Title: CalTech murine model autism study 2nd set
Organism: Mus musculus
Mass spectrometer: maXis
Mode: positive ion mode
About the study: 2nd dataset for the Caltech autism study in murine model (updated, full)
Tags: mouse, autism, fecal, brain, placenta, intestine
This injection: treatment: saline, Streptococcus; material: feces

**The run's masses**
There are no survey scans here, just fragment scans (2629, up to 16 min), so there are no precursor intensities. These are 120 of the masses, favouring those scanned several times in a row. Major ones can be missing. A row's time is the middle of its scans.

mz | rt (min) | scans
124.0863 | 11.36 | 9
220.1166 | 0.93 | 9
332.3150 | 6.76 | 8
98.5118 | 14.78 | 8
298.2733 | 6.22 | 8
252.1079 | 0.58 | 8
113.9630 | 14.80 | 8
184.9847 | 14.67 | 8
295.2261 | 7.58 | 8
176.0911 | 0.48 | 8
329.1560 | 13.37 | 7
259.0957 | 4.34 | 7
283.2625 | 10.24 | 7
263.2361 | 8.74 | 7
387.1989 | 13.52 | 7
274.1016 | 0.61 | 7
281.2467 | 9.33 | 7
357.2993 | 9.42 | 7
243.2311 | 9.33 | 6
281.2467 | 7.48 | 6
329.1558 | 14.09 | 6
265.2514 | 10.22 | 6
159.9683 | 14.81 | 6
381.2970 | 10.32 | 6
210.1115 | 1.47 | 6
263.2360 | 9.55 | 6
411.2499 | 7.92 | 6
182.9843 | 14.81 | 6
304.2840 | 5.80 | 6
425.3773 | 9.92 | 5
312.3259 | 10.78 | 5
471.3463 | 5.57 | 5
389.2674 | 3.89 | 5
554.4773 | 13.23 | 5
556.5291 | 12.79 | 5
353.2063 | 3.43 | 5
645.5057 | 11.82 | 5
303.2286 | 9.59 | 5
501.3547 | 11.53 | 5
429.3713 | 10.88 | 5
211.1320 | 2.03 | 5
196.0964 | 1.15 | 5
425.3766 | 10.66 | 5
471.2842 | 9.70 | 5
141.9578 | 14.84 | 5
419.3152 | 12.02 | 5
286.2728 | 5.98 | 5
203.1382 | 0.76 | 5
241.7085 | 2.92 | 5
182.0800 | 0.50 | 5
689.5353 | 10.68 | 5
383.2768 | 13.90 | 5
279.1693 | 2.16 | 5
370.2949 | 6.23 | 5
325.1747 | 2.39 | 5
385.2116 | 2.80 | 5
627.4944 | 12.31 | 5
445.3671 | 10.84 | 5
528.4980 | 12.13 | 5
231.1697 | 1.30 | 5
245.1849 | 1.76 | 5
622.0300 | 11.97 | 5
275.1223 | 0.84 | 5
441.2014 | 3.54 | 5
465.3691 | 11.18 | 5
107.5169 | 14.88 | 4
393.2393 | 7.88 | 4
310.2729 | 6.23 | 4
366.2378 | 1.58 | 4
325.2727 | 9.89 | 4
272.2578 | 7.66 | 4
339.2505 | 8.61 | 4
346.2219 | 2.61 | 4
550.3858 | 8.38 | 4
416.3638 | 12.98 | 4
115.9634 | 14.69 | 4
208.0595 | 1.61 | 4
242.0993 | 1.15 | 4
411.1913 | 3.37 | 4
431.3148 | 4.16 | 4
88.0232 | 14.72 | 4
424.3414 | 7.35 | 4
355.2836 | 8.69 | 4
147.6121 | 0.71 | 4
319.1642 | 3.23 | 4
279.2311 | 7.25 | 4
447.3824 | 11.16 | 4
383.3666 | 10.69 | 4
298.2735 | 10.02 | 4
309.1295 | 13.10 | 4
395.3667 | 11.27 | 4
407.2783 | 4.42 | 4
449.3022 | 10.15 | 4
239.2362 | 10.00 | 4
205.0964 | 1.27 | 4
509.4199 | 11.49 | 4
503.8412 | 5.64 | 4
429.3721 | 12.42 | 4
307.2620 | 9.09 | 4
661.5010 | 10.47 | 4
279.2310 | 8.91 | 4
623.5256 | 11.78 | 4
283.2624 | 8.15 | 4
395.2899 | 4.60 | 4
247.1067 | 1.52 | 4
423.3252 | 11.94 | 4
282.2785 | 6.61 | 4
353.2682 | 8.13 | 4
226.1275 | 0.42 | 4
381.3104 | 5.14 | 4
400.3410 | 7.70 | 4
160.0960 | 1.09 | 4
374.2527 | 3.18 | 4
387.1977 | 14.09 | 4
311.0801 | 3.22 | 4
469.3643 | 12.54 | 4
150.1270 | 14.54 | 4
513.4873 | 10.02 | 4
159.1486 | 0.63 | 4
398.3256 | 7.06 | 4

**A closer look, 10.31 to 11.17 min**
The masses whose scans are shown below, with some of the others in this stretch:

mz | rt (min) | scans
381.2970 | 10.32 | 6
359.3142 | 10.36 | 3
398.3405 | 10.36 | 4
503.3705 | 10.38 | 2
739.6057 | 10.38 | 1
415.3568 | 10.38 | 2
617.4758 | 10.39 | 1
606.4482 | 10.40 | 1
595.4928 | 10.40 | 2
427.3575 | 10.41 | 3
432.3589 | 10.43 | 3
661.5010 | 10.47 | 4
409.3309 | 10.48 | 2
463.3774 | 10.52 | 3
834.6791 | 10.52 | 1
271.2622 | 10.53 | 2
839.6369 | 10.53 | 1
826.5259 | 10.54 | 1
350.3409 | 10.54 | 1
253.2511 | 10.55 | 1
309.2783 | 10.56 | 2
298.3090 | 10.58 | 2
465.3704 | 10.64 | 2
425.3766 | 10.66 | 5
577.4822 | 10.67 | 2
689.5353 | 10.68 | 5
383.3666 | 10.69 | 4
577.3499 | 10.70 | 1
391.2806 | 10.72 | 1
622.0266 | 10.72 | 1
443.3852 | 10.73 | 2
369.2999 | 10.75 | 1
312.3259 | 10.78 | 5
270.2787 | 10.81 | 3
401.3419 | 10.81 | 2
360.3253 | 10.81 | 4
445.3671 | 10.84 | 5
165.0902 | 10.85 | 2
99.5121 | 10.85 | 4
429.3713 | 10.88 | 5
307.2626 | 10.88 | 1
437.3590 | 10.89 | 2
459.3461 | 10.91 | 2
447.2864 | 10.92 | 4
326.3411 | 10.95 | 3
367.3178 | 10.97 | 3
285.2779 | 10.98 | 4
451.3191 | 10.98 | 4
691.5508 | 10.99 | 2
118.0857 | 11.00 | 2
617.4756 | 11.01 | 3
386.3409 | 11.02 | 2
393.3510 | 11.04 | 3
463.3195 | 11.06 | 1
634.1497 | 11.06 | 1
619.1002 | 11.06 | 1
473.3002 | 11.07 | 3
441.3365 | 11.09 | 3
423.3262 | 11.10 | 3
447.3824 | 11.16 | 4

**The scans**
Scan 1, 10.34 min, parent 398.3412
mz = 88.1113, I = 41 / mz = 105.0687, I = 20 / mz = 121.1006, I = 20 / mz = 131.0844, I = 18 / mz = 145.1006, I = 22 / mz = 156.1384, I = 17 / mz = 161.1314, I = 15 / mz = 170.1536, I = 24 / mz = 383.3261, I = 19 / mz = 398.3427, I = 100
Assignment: Tentative formulas, best first: C27H44NO+, score 0.73. Top candidate: [M+H]+ of C27H43NO. Under C27H44NO+: assigned product ions: 170.1536 C10H20NO+, 161.1314 C12H17+, 156.1384 C9H18NO+, 145.1006 C11H13+, 131.0844 C10H11+, 121.1006 C9H13+, 105.0687 C8H9+, 88.1113 C5H14N+. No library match.

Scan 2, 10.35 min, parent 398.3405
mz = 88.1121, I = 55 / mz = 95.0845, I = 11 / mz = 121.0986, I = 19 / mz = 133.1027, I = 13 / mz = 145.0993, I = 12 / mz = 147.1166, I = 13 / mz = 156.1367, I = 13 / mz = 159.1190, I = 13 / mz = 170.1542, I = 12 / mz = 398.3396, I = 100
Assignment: Composition C27H44NO+; not identified further. This scan alone may not settle the call.
Fragment ions: 88.1121: C5H14N+; 95.0845: C7H11+; 147.1166: C11H15+; 156.1367: C9H18NO+; 170.1542: C10H20NO+; 398.3396: C27H44NO+ (precursor)

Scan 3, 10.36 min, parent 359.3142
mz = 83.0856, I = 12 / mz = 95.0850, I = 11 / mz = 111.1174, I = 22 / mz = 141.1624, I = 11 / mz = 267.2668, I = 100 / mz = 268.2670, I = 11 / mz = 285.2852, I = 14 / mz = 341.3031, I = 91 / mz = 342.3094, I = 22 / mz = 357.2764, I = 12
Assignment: Probably MG 18:0, C21H42O4, as [M+H]+.
Fragment ions: 83.0856: C6H11+; 95.0850: C7H11+; 111.1174: C8H15+; 141.1624: C10H21+; 267.2668: C18H35O+; 341.3031: C21H41O3+

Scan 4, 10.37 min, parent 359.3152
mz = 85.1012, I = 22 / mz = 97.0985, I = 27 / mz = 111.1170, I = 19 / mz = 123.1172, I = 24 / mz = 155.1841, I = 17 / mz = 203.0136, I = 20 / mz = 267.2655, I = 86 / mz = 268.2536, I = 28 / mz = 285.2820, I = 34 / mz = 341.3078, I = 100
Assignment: Composition C21H43O4+; not identified further. Much of the strong signal is not assigned to this ion.

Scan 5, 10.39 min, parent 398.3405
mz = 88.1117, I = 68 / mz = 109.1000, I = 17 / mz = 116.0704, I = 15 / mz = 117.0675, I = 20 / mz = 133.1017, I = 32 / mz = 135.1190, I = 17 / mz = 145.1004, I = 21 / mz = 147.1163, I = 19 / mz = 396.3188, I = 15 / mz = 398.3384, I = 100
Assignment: Likely formula C27H43NO ([M+H]+, ion C27H44NO+).

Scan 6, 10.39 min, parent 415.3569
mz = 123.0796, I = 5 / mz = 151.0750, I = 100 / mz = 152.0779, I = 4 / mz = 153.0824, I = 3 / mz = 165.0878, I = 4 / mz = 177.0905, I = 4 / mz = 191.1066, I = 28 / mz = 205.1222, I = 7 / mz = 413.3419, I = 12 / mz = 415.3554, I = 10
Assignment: Tentative composition C28H47O2+. Class: Prenol lipids.
Candidates for C28H46O2 [M+H]+, with the chance of each: CC(C)=CCCC(C)CCCC(C)CCCC1(C)CCc2cc(O)c(C)c(C)c2O1 (0.28); CC(C)=CCCC(C)CCCC(C)CCCC1(C)CCc2c(C)c(O)cc(C)c2O1 (0.13); something else (0.59)
Fragment ions: 123.0796: C8H11O+; 151.0750: C9H11O2+; 191.1066: C12H15O2+; 205.1222: C13H17O2+; 415.3554: C28H47O2+ (precursor)

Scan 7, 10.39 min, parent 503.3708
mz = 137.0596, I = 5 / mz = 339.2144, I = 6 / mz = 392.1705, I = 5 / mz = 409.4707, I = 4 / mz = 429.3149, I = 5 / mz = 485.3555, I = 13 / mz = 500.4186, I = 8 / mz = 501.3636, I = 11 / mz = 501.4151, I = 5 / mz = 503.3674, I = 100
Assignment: Low-mass fragments fit 137.0596 C8H9O2+. No formula scored well. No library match.

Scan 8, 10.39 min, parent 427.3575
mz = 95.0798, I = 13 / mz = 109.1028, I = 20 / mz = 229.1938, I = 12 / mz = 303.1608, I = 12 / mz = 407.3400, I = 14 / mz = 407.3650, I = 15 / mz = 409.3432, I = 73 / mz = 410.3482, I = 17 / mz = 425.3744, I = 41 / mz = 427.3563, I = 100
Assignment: Tentative composition C29H47O2+.

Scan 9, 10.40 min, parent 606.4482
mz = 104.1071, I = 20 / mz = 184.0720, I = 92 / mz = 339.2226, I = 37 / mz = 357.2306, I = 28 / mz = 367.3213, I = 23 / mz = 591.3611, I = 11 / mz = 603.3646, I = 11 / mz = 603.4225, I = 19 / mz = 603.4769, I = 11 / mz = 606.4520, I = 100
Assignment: Lipid: LPC 24:1 (C32H64NO7P, [M+H]+). The chain is known only by its carbons and double bonds.
Fragment ions: 104.1071: C5H14NO+; 184.0720: C5H15NO4P+; 606.4520: C32H65NO7P+ (precursor)

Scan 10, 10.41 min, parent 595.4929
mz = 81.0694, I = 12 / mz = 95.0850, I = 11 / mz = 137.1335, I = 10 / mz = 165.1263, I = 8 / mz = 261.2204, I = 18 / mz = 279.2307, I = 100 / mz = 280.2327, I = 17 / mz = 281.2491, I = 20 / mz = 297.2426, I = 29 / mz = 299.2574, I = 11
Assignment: Likely formula C36H66O6 ([M+H]+, ion C36H67O6+).
Candidates for C36H66O6 [M+H]+, with the chance of each: CCCCCCC(O)CC1OC1CCCCCCCC(=O)OC(CC=CCCCCCCCC(=O)O)CCCCCC (0.07); something else (0.93)
Fragment ions: 81.0694: C6H9+; 95.0850: C7H11+; 165.1263: C11H17O+; 261.2204: C18H29O+; 279.2307: C18H31O2+; 297.2426: C18H33O3+; 299.2574: C18H35O3+

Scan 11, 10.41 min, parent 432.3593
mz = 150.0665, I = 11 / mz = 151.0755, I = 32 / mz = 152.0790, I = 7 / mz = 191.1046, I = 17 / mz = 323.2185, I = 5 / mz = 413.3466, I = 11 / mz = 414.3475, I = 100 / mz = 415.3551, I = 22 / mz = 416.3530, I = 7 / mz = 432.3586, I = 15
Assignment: Neutral losses: H2O to 414.3475. Low-mass fragments fit 151.0755 C9H11O2+. Tentative formulas, best first: C24H51NO3P+, score 0.39; C26H46N3O2+, score 0.09. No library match.

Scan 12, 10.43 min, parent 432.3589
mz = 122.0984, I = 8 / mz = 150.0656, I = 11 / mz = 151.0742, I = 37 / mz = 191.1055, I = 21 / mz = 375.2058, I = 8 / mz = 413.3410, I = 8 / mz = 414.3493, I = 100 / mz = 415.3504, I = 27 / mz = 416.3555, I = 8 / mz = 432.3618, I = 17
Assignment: Neutral losses: H2O to 414.3493. Tentative formulas, best first: C24H51NO3P+, score 0.35. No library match.

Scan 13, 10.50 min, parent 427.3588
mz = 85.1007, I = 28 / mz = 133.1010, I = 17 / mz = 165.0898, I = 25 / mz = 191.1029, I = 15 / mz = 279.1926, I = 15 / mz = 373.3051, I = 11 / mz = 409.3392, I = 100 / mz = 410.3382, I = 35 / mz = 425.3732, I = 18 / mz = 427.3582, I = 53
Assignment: Low-mass fragments fit 133.1010 C10H13+, 85.1007 C6H13+. No formula scored well. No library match.

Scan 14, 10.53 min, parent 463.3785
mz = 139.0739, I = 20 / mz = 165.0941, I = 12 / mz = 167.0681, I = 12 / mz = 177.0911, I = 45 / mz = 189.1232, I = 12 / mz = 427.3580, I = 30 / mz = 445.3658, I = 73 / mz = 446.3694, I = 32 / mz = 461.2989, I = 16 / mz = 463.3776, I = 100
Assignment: Composition C29H51O4+; not identified further. This scan alone may not settle the call.

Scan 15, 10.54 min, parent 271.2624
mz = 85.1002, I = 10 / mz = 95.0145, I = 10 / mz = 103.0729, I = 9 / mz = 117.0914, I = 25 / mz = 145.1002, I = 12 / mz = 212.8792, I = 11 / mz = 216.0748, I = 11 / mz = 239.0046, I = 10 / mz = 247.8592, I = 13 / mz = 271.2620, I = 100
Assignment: Tentative composition C17H35O2+. This scan alone may not settle the call.

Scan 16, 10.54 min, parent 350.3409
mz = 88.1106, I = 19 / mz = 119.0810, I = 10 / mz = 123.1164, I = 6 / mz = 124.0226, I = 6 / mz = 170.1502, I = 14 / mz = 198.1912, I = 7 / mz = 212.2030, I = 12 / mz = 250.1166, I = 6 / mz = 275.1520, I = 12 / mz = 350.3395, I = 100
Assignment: Low-mass fragments fit 123.1164 C9H15+, 119.0810 C4H11N2O2+. No formula scored well. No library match.

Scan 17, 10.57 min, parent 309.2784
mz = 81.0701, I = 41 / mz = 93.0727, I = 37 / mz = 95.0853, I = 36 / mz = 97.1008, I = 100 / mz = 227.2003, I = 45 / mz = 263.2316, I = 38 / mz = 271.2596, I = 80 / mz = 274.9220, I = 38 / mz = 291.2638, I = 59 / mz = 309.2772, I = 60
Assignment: Composition C20H37O2+; not identified further. Much of the strong signal is not assigned to this ion.

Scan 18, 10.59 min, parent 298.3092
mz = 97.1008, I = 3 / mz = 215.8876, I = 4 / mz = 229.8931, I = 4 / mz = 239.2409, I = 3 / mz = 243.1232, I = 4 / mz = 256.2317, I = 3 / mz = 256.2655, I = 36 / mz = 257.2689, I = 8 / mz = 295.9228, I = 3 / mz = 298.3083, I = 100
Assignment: Composition C19H40NO+; not identified further.

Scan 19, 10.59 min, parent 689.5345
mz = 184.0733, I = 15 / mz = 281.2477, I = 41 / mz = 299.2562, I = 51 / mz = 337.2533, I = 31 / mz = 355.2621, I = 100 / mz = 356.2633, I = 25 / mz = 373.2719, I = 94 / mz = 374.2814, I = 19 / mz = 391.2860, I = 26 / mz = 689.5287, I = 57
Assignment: Tentative composition C42H73O7+. This scan alone may not settle the call.
Fragment ions: 281.2477: C18H33O2+; 299.2562: C18H35O3+; 355.2621: C24H35O2+; 373.2719: C24H37O3+; 374.2814: C24H38O3+•; 689.5287: C42H73O7+ (precursor)

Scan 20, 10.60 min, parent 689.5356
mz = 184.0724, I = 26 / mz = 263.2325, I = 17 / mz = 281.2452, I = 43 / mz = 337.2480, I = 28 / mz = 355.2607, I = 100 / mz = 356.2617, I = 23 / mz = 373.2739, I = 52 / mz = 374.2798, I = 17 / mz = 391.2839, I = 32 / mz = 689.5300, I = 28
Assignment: Tentative composition C42H73O7+. This scan alone may not settle the call.
Fragment ions: 281.2452: C18H33O2+; 355.2607: C24H35O2+; 373.2739: C24H37O3+; 391.2839: C24H39O4+; 689.5300: C42H73O7+ (precursor)

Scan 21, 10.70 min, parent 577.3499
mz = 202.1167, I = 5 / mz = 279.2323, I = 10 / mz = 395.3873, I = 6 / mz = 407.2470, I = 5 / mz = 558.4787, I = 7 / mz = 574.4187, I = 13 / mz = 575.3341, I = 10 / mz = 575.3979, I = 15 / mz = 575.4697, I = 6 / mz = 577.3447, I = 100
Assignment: No formula scored well. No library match.

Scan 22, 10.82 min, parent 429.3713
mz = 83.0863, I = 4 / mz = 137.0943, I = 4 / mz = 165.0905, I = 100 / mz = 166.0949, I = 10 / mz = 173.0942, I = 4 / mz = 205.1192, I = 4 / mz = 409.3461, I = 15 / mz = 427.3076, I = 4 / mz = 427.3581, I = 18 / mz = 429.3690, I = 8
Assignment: Composition C29H49O2+; not identified further.
Fragment ions: 165.0905: C10H13O2+; 429.3690: C29H49O2+ (precursor)

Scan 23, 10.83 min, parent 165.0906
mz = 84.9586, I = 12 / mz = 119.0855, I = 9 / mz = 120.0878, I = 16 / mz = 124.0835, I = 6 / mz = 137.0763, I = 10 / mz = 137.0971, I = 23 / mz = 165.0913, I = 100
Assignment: Composition C10H13O2+; not identified further. May be an in-source fragment.

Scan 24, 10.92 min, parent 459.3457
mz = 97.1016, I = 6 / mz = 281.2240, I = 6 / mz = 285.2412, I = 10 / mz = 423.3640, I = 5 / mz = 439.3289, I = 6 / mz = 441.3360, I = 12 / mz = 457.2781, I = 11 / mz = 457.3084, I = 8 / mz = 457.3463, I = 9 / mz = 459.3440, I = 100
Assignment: Neutral losses: H2O to 441.3360. No formula scored well. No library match.

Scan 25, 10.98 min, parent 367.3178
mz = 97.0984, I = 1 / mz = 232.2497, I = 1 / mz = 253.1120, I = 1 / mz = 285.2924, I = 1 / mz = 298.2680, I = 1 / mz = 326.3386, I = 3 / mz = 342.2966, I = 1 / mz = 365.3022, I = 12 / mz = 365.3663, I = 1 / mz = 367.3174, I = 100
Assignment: Tentative composition C21H44NaO3+. This scan alone may not settle the call.

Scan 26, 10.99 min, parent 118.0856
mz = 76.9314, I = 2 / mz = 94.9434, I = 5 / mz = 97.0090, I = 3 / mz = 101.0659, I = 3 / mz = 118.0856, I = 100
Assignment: Tentative composition C5H12NO2+.

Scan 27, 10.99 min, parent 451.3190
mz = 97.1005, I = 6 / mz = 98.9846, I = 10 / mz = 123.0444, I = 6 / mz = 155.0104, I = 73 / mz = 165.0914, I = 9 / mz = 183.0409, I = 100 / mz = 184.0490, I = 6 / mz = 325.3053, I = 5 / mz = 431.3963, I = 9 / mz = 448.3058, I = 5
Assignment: Low-mass fragments fit 123.0444 C7H7O2+, 97.1005 C7H13+. Tentative formulas, best first: C23H48O6P+, score 0.09. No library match.

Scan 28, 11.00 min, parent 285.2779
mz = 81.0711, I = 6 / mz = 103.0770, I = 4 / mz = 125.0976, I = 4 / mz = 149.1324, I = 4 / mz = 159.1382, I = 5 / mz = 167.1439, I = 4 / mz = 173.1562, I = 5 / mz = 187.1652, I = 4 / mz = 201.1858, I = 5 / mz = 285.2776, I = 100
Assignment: Tentative composition C18H37O2+.

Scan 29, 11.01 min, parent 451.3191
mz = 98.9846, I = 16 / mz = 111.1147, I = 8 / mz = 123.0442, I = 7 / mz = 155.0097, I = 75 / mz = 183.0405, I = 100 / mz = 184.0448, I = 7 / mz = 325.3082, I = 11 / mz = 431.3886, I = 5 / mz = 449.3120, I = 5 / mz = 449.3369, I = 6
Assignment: Low-mass fragments fit 123.0442 C7H7O2+. Tentative formulas, best first: C23H48O6P+, score 0.11. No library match.

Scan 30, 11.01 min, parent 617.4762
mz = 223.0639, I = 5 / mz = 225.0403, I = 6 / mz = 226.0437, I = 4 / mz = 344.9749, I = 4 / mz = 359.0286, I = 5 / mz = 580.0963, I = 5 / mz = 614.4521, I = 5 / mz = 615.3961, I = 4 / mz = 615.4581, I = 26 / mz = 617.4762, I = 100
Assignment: Tentative composition C36H66NaO6+. This scan alone may not settle the call.

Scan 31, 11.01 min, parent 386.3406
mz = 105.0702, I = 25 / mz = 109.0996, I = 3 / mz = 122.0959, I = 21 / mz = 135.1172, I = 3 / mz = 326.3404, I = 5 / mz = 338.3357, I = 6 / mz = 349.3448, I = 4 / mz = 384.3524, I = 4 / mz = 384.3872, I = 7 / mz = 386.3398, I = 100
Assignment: Likely formula C26H43NO ([M+H]+, ion C26H44NO+). Class: Fatty Acyls.
Fragment ions: 105.0702: C8H9+; 122.0959: C8H12N+; 135.1172: C10H15+; 386.3398: C26H44NO+ (precursor)

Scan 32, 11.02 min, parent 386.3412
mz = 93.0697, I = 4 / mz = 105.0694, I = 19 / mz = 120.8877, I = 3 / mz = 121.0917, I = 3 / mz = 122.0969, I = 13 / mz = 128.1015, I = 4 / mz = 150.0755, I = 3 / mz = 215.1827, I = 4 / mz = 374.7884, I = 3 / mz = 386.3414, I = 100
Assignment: Tentative composition C26H44NO+.

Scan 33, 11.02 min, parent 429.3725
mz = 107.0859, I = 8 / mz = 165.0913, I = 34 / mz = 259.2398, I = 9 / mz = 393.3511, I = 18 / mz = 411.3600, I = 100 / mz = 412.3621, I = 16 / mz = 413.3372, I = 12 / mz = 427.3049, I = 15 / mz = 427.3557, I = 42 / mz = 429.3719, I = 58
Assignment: Composition C29H49O2+; not identified further.
Fragment ions: 107.0859: C8H11+; 165.0913: C10H13O2+; 259.2398: C19H31+; 393.3511: C29H45+; 411.3600: C29H47O+; 429.3719: C29H49O2+ (precursor)

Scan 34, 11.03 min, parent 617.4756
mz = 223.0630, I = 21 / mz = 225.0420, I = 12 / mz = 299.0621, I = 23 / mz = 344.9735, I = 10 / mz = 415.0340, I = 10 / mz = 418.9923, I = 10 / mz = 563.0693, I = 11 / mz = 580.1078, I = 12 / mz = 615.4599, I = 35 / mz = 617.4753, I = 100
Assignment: Tentative composition C38H65O6+.

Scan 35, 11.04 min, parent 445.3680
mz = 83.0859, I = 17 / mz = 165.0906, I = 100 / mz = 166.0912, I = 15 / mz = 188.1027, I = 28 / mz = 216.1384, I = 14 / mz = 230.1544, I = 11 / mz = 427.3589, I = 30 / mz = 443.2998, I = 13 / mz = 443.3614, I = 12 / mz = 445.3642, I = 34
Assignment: Composition C29H49O3+; not identified further. This scan alone may not settle the call.

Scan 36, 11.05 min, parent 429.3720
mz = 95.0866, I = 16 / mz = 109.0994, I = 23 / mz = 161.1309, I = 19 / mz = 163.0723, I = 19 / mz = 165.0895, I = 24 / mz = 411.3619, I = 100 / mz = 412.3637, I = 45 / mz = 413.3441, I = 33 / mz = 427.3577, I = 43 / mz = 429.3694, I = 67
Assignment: Tentative composition C29H49O2+.

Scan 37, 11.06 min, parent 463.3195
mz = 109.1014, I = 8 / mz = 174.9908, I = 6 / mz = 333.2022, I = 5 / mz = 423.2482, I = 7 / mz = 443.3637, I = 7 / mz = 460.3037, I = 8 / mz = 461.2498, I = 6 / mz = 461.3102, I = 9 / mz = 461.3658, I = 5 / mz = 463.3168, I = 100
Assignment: Tentative composition C29H44NaO3+. Another ion of the same compound would help confirm this.

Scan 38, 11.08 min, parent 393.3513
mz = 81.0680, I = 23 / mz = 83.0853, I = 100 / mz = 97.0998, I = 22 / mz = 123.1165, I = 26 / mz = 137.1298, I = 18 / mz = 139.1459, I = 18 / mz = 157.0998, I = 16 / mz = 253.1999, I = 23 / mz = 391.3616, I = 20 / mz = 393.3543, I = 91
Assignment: Low-mass fragments fit 157.0998 C12H13+, 123.1165 C9H15+, 83.0853 C6H11+. Tentative formulas, best first: C29H45+, score 0.42. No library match.

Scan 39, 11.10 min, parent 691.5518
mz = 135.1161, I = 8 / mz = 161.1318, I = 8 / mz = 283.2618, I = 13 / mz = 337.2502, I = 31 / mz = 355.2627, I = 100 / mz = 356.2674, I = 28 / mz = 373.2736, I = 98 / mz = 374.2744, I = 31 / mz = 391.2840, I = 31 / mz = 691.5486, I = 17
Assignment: Tentative composition C42H75O7+. This scan alone may not settle the call.
Fragment ions: 135.1161: C10H15+; 161.1318: C12H17+; 283.2618: C18H35O2+; 337.2502: C24H33O+; 355.2627: C24H35O2+; 373.2736: C24H37O3+; 391.2840: C24H39O4+; 691.5486: C42H75O7+ (precursor)

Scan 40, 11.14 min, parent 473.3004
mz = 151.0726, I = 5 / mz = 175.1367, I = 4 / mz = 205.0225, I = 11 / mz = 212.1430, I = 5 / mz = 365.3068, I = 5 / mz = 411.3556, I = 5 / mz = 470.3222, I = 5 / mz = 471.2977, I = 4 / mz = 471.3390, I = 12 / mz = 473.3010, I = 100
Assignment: No formula scored well. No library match.

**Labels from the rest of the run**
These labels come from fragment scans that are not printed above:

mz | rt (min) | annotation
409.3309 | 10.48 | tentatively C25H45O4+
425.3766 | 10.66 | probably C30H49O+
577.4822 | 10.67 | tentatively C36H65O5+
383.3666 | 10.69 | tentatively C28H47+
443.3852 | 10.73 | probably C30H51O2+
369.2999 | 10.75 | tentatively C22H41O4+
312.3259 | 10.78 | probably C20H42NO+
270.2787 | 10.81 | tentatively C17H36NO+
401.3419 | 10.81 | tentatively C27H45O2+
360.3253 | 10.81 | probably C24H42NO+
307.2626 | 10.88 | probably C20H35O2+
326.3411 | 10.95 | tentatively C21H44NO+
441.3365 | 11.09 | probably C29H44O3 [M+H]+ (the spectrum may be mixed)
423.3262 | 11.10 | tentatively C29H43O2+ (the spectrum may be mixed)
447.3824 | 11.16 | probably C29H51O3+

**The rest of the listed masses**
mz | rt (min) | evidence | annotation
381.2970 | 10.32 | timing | probably [M+Na]+ of the molecule that gives 359.3142 (likely MG 18:0)
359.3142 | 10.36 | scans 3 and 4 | likely MG 18:0, C21H42O4 [M+H]+
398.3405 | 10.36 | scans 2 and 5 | probably C27H43NO [M+H]+
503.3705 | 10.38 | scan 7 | unlabelled
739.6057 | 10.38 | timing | probably [2M+Na]+ of the molecule that gives 359.3142 (likely MG 18:0)
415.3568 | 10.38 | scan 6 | tentatively C28H47O2+
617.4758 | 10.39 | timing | probably [M+Na]+ of the molecule that gives 595.4928 (C36H66O6)
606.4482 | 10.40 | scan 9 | LPC 24:1, C32H64NO7P [M+H]+
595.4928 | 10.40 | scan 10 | probably C36H66O6 [M+H]+
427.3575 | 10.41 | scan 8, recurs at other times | tentatively C29H47O2+ (perhaps background, or a peak's tail)
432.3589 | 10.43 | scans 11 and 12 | unlabelled
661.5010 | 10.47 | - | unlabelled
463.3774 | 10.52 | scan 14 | probably C29H51O4+
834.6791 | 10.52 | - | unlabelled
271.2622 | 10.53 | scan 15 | tentatively C17H35O2+
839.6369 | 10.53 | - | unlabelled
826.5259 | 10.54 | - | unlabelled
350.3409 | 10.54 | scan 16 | unlabelled
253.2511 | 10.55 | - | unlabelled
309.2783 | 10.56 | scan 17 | probably C20H37O2+ (the spectrum may be mixed)
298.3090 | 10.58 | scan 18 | probably C19H40NO+
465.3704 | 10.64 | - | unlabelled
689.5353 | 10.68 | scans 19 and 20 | tentatively C42H73O7+
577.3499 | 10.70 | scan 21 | unlabelled
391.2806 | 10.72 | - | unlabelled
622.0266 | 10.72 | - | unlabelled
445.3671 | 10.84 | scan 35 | probably C29H49O3+
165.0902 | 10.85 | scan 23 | probably C10H13O2+
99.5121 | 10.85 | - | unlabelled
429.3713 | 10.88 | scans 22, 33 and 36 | C29H49O2+
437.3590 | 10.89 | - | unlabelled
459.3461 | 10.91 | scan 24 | unlabelled
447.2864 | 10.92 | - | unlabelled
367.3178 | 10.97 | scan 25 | tentatively C21H44NaO3+
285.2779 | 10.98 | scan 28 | tentatively C18H37O2+
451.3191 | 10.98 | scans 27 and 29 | unlabelled
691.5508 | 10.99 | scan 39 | tentatively C42H75O7+
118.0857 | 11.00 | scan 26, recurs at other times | tentatively C5H12NO2+ (perhaps background, or a peak's tail)
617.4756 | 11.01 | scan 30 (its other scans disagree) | tentatively C36H66NaO6+
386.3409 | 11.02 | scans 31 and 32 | probably C26H43NO [M+H]+
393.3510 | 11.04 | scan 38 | unlabelled
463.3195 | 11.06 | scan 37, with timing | probably [M+Na]+ of the molecule that gives 441.3365 (C29H44O3)
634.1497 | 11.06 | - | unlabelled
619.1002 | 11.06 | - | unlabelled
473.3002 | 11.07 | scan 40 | unlabelled

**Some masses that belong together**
- At 10.36 min, 3 masses probably come from one molecule, likely MG 18:0 (C21H42O4): 359.3142 [M+H]+, 381.2970 [M+Na]+ and 739.6057 [2M+Na]+.
- At 10.40 min, 2 masses probably come from one molecule, C36H66O6: 595.4928 [M+H]+ and 617.4758 [M+Na]+.
- At 11.09 min, 2 masses probably come from one molecule, C29H44O3: 441.3365 [M+H]+ and 463.3195 [M+Na]+.